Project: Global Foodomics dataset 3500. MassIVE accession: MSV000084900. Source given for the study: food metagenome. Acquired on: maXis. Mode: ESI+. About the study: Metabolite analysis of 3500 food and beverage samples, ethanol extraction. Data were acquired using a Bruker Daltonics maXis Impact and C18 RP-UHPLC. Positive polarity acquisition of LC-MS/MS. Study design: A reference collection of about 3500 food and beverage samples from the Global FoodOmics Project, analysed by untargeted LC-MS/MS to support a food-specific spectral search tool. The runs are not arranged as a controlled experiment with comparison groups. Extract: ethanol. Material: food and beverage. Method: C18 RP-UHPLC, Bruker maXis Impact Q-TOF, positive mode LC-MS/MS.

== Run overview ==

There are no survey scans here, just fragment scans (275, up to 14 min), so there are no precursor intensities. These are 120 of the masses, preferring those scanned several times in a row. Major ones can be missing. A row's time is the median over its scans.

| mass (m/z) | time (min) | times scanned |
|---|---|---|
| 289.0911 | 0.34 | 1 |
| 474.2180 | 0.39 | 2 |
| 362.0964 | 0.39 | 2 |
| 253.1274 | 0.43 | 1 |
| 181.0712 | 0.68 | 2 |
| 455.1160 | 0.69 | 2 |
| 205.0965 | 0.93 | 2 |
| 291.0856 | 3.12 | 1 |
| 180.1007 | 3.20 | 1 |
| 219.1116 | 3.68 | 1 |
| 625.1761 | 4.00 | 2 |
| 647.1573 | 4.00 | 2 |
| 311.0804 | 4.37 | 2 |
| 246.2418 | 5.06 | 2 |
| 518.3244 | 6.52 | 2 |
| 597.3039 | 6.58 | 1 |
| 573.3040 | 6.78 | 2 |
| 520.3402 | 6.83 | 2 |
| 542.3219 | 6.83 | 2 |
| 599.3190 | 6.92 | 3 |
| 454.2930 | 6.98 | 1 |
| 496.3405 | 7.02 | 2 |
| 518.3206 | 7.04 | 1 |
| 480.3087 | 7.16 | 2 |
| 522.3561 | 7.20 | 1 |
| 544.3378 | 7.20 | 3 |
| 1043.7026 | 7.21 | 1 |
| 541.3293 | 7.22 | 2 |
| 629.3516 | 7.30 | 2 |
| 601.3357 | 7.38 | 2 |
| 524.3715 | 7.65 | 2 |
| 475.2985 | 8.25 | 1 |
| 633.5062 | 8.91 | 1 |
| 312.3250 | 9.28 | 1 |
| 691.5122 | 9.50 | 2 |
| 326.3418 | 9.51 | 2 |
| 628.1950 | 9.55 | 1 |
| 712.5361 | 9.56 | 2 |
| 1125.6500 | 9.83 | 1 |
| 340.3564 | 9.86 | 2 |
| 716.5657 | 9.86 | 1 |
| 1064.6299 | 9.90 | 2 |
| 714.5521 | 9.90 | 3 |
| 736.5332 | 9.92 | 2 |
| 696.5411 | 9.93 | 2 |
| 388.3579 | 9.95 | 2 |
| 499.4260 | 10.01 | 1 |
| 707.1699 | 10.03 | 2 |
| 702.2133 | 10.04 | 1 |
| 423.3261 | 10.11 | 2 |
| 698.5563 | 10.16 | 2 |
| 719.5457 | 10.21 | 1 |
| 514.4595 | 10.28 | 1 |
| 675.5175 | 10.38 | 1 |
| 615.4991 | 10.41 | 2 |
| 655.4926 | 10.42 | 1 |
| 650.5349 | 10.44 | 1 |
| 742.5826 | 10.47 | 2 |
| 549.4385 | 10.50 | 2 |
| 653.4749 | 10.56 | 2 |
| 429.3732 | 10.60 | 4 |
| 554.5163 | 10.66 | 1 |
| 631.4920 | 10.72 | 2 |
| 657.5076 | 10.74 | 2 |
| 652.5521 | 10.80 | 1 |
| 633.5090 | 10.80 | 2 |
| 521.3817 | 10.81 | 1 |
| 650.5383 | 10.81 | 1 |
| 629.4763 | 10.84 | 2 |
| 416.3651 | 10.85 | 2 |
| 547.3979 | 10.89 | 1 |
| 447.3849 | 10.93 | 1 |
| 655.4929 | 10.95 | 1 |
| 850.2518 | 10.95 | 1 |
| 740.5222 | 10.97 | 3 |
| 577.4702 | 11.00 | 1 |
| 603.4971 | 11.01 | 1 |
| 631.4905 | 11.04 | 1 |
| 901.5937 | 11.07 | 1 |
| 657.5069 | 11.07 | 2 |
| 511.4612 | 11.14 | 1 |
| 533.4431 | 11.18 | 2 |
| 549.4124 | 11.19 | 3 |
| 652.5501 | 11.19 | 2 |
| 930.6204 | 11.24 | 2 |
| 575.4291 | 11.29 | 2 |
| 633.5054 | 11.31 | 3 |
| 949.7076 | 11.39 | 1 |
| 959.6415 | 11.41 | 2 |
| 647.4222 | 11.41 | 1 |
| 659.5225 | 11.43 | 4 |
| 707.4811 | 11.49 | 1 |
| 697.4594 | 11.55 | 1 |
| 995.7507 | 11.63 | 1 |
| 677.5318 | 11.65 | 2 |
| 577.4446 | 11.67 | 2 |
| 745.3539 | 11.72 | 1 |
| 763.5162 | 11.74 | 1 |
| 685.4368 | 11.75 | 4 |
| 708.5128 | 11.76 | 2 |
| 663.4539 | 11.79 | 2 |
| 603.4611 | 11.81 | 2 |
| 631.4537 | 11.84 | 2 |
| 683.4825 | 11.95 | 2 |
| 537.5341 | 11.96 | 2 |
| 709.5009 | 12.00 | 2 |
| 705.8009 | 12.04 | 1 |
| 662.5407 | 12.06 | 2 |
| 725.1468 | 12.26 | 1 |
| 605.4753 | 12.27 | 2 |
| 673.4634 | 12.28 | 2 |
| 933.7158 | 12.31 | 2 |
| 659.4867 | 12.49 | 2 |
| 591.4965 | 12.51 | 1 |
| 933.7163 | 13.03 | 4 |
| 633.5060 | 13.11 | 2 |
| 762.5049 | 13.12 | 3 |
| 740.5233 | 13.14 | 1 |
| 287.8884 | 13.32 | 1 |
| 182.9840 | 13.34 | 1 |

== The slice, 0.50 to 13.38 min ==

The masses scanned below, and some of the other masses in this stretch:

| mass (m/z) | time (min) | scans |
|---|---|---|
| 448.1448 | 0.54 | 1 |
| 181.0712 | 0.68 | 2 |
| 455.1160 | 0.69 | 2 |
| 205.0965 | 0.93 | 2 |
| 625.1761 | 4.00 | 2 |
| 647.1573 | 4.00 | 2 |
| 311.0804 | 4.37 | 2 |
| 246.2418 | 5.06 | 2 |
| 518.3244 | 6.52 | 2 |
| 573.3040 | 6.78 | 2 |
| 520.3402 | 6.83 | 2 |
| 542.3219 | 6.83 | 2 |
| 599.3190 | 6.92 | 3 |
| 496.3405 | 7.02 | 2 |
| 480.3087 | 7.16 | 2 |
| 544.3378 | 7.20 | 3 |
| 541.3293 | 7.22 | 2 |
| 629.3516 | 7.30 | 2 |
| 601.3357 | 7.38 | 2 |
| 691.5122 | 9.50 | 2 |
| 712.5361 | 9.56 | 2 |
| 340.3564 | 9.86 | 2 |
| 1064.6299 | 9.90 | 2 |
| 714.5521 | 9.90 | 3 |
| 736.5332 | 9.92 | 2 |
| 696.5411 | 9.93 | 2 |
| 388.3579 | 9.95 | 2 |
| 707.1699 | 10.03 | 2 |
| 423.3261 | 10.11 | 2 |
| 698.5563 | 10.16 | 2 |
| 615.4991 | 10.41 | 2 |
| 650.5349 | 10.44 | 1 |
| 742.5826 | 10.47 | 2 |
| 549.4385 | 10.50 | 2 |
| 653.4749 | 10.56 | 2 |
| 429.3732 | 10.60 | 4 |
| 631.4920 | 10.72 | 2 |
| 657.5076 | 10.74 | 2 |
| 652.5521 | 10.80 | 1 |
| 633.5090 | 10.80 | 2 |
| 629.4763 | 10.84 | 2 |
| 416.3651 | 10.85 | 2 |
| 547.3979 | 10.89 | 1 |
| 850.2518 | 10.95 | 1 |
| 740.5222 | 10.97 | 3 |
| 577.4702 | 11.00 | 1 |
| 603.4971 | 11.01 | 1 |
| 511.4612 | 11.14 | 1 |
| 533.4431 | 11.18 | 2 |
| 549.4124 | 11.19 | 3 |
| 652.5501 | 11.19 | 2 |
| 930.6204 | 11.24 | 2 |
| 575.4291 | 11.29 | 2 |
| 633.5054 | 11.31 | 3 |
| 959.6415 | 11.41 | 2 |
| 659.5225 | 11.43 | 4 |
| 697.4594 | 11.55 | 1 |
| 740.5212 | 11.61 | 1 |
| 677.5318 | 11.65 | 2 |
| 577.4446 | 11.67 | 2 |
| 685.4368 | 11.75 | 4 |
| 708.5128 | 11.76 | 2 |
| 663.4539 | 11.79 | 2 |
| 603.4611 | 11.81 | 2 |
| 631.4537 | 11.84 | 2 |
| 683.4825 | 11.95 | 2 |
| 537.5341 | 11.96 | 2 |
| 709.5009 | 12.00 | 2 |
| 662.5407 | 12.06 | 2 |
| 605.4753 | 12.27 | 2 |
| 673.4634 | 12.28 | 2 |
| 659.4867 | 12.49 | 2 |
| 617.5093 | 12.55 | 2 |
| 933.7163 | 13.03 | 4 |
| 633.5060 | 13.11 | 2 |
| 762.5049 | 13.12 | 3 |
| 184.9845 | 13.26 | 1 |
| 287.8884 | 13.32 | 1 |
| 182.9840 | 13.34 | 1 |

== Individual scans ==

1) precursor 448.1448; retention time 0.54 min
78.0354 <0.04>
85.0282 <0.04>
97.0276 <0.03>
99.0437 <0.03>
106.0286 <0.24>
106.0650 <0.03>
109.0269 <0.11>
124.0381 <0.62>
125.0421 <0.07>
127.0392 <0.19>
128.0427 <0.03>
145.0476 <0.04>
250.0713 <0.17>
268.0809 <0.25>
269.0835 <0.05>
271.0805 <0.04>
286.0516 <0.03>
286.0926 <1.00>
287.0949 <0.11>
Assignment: Likely formula C18H25NO12 ([M+H]+, ion C18H26NO12+).

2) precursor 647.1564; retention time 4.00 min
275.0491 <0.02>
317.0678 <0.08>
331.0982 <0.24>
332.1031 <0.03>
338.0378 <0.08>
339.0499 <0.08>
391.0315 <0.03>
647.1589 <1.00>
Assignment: Ranked ion formulas (unconfirmed): C28H32NaO16+ 0.29; C25H31N2O18+ 0.13. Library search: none.

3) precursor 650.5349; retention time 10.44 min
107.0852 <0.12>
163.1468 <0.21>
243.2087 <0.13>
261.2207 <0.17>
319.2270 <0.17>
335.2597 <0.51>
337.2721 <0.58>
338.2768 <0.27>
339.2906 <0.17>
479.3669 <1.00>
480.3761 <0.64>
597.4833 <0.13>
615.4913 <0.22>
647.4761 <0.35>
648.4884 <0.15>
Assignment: Ion formula probably C39H72NO6+. Confidence 0.73.
Assigned peaks: 107.0852: C8H11+; 163.1468: C12H19+; 243.2087: C18H27+; 261.2207: C18H29O+; 319.2270: C23H29N+•; 335.2597: C24H33N+•; 337.2721: C21H37O3+; 339.2906: C24H37N+•; 479.3669: C29H51O5+; 480.3761: C29H52O5+•; 597.4833: C39H65O4+; 615.4913: C39H67O5+

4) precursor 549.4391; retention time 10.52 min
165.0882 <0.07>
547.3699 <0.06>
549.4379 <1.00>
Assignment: Tentatively N-lignoceroyl-5-hydroxytryptamide, CCCCCCCCCCCCCCCCCCCCCCCC(=O)NCCc1c[nH]c2ccc(O)cc12 or a related isomer (C34H58N2O2, [M+Na]+). Another ion of the same compound would help confirm this. Confidence 0.67.
Assigned peaks: 165.0882: C8H14NaO2+; 549.4379: C34H58N2NaO2+ (precursor)

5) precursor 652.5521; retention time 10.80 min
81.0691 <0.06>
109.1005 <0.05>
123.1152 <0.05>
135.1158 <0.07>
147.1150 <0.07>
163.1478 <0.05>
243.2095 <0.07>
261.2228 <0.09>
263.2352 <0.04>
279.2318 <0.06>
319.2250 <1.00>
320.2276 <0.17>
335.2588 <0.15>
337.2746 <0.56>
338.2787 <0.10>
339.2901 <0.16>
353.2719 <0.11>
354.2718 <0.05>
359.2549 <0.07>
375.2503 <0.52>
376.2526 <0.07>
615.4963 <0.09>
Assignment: Ion formula probably C39H74NO6+. Confidence 0.73.
Assigned peaks: 81.0691: C6H9+; 109.1005: C8H13+; 123.1152: C9H15+; 135.1158: C10H15+; 147.1150: C11H15+; 163.1478: C12H19+; 243.2095: C18H27+; 263.2352: C18H31O+; 319.2250: C20H31O3+; 335.2588: C24H33N+•; 337.2746: C24H35N+•; 339.2901: C24H37N+•

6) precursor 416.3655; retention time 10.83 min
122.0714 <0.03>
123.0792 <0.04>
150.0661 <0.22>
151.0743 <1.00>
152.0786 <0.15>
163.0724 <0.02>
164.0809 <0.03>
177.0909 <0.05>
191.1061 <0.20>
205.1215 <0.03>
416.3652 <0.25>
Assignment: Ranked ion formulas (unconfirmed): C24H51NO2P+ 0.12. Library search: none.

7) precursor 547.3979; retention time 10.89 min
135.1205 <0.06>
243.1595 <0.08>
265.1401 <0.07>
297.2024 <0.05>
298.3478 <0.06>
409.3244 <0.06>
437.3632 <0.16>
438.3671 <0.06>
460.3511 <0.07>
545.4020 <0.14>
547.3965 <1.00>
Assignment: The ion is C31H56NaO6+. A better scan would help confirm this.

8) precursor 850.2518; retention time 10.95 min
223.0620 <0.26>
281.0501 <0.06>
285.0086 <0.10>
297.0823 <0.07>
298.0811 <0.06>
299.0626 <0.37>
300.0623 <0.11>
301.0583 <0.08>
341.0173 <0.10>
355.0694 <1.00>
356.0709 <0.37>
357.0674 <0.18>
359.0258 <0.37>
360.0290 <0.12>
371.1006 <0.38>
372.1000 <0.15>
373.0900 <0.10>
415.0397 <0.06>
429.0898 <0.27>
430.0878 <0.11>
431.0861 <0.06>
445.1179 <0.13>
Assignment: Reads as siloxane background ion. Confidence 0.95.

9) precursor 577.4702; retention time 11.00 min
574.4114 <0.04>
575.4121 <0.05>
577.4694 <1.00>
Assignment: The ion is C36H62N2NaO2+. Another ion of the same compound would help confirm this.

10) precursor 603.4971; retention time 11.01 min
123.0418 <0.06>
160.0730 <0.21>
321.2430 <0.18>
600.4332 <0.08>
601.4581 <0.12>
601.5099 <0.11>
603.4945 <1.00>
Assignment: Ion formula probably C38H67O5+. A better scan would help confirm this.

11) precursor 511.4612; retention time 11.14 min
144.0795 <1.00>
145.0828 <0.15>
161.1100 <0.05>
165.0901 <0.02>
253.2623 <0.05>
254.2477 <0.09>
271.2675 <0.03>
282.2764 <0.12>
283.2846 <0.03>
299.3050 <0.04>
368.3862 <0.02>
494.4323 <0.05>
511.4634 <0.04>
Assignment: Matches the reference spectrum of tryptamine-C24:0. Formula C34H58N2O, ion [M+H]+, structure CCCCCCCCCCCCCCCCCCCCCCCC(=O)NCCc1c[nH]c2ccccc12. The spectrum does not place double bonds or branches.
Assigned peaks: 144.0795: C10H10N+; 368.3862: C24H50NO+; 494.4323: C34H56NO+; 511.4634: C34H59N2O+ (precursor)

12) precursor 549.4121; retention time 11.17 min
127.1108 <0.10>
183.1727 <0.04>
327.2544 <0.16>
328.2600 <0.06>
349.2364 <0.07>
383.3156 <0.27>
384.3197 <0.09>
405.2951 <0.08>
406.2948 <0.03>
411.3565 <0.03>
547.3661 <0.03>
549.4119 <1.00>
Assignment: The ion is C31H58NaO6+. A better scan would help confirm this.

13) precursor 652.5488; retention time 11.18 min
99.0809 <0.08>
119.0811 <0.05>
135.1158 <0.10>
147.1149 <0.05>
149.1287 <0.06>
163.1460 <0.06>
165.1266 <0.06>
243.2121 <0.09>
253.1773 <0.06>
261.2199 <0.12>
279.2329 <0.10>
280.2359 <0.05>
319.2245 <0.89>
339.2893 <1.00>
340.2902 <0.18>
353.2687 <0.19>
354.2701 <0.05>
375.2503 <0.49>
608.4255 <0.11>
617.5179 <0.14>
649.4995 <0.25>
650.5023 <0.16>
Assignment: Ion formula probably C39H74NO6+. Confidence 0.72.
Assigned peaks: 135.1158: C10H15+; 147.1149: C11H15+; 163.1460: C12H19+; 165.1266: C11H17O+; 253.1773: C15H25O3+; 261.2199: C18H29O+; 319.2245: C20H31O3+; 339.2893: C24H37N+•; 353.2687: C24H35NO+•

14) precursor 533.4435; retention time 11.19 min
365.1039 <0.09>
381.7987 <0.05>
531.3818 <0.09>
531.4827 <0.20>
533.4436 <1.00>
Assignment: Appears at about the same time as scan 11, and together they fit one molecule, C34H58N2O, as [M+H]+ there and [M+Na]+ here. That would make the ion C34H58N2NaO+.

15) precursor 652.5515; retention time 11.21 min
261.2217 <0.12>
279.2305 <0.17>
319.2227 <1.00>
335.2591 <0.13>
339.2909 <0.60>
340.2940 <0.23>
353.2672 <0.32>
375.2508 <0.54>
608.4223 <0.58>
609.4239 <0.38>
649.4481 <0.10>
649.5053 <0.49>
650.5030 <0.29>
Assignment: Ion formula probably C39H74NO6+. Confidence 0.72.
Assigned peaks: 279.2305: C18H31O2+; 319.2227: C20H31O3+; 335.2591: C24H33N+•; 339.2909: C24H37N+•; 353.2672: C21H37O4+

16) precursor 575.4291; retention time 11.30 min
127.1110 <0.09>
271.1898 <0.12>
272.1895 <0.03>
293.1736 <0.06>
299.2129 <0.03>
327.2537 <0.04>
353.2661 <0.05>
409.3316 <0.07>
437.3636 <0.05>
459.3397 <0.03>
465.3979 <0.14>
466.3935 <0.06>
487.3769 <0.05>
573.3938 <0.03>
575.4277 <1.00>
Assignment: The ion is C33H60NaO6+. Confidence 0.98.
Assigned peaks: 127.1110: C8H15O+; 271.1898: C15H27O4+; 293.1736: C17H25O4+; 353.2661: C21H37O4+; 459.3397: C27H48NaO4+; 487.3769: C31H51O4+; 575.4277: C33H60NaO6+ (precursor)

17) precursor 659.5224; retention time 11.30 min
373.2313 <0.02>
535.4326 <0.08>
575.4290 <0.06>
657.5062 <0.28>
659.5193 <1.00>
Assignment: The ion is C39H72NaO6+. A better scan would help confirm this.

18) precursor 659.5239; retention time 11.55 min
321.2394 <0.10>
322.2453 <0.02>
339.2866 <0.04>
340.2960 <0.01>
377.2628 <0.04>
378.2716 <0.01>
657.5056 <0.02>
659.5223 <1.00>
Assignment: No formula scored well. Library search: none. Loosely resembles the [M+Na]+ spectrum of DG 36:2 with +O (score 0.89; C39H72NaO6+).

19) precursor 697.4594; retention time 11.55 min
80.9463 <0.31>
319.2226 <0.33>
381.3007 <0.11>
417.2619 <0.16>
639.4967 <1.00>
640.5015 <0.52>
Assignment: Ion formula probably C37H69NaO8P+. What was isolated is the M+2 isotope of that ion.

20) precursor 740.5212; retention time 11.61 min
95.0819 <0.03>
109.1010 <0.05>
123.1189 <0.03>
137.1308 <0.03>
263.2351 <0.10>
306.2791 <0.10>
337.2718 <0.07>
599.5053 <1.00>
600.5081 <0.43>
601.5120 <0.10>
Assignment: The ion is C41H75NO8P+.

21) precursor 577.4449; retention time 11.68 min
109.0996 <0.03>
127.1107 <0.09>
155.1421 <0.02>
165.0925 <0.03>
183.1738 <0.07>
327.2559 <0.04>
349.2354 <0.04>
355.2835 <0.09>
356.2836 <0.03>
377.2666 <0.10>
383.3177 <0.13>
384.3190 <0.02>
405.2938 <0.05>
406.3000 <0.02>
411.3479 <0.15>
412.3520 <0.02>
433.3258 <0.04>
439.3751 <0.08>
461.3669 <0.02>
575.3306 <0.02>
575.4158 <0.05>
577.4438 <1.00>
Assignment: By mass alone: 155.1421 C10H19O+, 109.0996 C8H13+. No formula scored well. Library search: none.

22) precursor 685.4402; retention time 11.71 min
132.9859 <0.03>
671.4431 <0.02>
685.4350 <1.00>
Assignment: Ion formula probably C42H63NaO4P+. Another ion of the same compound would help confirm this.

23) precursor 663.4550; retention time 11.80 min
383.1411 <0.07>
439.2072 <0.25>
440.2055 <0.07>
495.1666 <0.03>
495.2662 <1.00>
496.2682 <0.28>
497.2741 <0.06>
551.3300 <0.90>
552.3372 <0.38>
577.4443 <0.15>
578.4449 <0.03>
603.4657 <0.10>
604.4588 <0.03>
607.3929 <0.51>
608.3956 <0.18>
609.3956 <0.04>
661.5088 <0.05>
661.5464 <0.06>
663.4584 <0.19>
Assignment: The ion is C42H64O4P+. A better scan would help confirm this.

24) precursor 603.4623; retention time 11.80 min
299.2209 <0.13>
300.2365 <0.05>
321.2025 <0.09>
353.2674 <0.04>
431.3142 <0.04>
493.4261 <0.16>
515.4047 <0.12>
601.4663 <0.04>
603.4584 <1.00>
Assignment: The ion is C35H64NaO6+. A better scan would help confirm this. Confidence 0.90.
Assigned peaks: 299.2209: C17H31O4+; 353.2674: C21H37O4+; 603.4584: C35H64NaO6+ (precursor)

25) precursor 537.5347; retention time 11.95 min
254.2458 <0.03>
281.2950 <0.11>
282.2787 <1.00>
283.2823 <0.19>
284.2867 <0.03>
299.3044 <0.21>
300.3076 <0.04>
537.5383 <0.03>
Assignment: Ion formula probably C34H69N2O2+. A better scan would help confirm this.

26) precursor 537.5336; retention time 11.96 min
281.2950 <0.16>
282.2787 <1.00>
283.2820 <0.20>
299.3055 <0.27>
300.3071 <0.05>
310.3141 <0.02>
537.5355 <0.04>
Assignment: Tentatively N-[2-(hexadecanoylamino)ethyl]hexadecanamide, CCCCCCCCCCCCCCCC(=O)NCCNC(=O)CCCCCCCCCCCCCCC or a related isomer (C34H68N2O2, [M+H]+). A better scan would help confirm this. Confidence 0.63.
Assigned peaks: 282.2787: C18H36NO+; 537.5355: C34H69N2O2+ (precursor)

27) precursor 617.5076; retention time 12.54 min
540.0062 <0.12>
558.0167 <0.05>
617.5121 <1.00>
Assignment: Reads as inorganic or metal-containing ion. A better scan would help confirm this. Confidence 0.78.

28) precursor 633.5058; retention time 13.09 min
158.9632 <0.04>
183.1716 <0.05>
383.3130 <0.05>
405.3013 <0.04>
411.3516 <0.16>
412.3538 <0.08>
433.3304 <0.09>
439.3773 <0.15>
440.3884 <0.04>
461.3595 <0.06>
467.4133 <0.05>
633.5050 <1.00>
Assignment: Ion formula probably C37H70NaO6+. A better scan would help confirm this.

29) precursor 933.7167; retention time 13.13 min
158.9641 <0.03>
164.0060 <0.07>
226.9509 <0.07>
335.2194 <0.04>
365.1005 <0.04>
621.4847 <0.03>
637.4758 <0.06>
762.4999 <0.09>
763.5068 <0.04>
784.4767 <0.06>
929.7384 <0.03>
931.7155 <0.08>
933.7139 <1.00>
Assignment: Ion formula probably C57H98NaO8+. A better scan would help confirm this.

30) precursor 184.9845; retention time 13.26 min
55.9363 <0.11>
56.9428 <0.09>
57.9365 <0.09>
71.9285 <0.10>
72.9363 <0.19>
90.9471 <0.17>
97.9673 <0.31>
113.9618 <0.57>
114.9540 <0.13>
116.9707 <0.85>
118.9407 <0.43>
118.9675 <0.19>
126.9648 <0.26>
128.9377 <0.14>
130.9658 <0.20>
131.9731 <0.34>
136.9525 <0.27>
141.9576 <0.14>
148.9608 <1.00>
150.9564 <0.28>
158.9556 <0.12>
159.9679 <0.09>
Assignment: Reads as inorganic or metal-containing ion. Confidence 0.80.

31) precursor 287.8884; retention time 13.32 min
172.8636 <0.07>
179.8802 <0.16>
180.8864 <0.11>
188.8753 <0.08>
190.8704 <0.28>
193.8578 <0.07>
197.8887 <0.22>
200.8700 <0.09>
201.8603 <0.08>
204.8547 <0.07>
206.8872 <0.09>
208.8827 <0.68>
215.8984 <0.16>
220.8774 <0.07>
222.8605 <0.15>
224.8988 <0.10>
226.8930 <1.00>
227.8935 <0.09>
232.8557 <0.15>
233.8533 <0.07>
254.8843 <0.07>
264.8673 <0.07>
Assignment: Reads as inorganic or metal-containing ion. Confidence 0.80.

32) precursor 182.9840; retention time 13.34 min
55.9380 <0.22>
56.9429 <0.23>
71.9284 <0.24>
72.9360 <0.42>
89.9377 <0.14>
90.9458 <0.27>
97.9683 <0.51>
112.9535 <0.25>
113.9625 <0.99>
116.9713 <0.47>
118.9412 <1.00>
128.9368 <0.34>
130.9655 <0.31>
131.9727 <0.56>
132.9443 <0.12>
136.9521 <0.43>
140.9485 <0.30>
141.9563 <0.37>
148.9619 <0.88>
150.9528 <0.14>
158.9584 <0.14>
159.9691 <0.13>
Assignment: Reads as inorganic or metal-containing ion. Confidence 0.80.

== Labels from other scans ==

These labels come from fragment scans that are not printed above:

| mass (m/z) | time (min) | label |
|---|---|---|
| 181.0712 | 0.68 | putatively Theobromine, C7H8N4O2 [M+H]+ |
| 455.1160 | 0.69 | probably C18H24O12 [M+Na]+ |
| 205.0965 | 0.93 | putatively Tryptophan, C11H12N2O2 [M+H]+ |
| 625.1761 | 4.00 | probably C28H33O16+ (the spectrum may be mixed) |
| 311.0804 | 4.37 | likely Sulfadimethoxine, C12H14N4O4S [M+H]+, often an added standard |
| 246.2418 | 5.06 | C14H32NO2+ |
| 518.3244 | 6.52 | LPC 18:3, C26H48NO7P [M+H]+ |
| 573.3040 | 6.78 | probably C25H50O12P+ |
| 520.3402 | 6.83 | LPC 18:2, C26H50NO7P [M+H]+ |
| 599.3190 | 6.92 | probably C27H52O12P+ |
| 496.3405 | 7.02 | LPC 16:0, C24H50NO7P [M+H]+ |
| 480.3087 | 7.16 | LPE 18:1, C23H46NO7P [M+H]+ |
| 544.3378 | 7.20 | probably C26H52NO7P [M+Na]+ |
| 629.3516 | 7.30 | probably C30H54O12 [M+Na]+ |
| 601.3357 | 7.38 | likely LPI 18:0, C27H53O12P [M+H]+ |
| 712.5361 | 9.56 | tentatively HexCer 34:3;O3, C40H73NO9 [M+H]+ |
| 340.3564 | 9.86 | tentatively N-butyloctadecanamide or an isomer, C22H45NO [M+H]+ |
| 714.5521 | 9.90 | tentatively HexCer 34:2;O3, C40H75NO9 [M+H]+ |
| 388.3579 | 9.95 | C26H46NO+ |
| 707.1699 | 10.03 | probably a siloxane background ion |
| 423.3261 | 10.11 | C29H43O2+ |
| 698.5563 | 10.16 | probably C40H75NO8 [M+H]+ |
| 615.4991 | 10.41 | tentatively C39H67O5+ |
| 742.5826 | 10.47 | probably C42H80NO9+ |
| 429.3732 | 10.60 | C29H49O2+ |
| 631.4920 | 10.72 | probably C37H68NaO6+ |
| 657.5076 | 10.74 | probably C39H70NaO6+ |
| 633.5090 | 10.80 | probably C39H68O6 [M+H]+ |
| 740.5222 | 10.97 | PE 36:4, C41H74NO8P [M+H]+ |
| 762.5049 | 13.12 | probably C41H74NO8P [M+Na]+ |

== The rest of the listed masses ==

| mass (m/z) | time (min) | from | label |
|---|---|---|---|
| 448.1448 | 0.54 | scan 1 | probably C18H25NO12 [M+H]+ |
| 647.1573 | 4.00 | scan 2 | unknown |
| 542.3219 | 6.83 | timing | probably [M+Na]+ of the molecule that gives 520.3402 (LPC 18:2) |
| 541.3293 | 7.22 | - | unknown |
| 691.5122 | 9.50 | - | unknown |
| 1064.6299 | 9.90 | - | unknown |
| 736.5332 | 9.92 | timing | probably [M+Na]+ of the molecule that gives 714.5521 (tentatively HexCer 34:2;O3) |
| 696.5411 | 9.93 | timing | probably [M+H-H2O]+ of the molecule that gives 714.5521 (tentatively HexCer 34:2;O3) |
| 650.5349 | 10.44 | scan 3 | tentatively C39H72NO6+ |
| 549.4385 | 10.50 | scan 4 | tentatively N-lignoceroyl-5-hydroxytryptamide or an isomer, C34H58N2O2 [M+Na]+ |
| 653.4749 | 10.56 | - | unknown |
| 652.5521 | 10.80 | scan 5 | tentatively C39H74NO6+ |
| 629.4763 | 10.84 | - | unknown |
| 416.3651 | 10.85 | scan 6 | unknown |
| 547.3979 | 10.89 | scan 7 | probably C31H56NaO6+ |
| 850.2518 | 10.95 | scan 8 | probably a siloxane background ion |
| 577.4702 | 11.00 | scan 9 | probably C36H62N2NaO2+ |
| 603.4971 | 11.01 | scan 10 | tentatively C38H67O5+ |
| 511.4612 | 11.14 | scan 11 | putatively tryptamine-C24:0 or an isomer, C34H58N2O [M+H]+ |
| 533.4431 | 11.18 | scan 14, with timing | probably [M+Na]+ of the molecule that gives 511.4612 (putatively tryptamine-C24:0 or an isomer) |
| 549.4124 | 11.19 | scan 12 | probably C31H58NaO6+ |
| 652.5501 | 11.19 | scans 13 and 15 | tentatively C39H74NO6+ |
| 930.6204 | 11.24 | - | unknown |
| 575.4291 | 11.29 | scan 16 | C33H60NaO6+ |
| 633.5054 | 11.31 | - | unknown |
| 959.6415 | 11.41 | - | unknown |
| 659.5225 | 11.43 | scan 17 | probably C39H72NaO6+ |
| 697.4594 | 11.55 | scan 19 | perhaps an isotope peak of C37H69NaO8P+ |
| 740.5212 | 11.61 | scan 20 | probably C41H75NO8P+ |
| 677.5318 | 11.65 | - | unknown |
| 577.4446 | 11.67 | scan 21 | unknown |
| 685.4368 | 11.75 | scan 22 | tentatively C42H63NaO4P+ |
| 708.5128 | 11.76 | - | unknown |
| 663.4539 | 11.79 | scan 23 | probably C42H64O4P+ |
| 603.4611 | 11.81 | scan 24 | probably C35H64NaO6+ |
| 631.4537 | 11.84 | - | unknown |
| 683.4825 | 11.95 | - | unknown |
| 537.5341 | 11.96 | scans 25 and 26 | tentatively N-[2-(hexadecanoylamino)ethyl]hexadecanamide or an isomer, C34H68N2O2 [M+H]+, usually a lab contaminant |
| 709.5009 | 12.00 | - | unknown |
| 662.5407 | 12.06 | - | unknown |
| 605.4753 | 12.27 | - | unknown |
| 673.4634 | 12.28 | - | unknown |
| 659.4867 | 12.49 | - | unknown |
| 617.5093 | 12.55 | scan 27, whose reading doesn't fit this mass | unknown |
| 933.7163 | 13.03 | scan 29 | tentatively C57H98NaO8+ |
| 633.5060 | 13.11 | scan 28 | tentatively C37H70NaO6+ |
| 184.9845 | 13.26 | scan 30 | probably an inorganic or metal-containing ion |
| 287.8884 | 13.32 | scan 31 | probably an inorganic or metal-containing ion |
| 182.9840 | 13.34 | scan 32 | probably an inorganic or metal-containing ion |

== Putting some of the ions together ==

- At 6.83 min, 2 masses probably come from one molecule, LPC 18:2 (C26H50NO7P): 520.3402 [M+H]+ and 542.3219 [M+Na]+.
- At 9.90 min, 3 masses probably come from one molecule, tentatively HexCer 34:2;O3 (C40H75NO9): 714.5521 [M+H]+, 736.5332 [M+Na]+ and 696.5411 [M+H-H2O]+.
- At 11.14 min, 2 masses probably come from one molecule, putatively tryptamine-C24:0 or an isomer (C34H58N2O): 511.4612 [M+H]+ and 533.4431 [M+Na]+.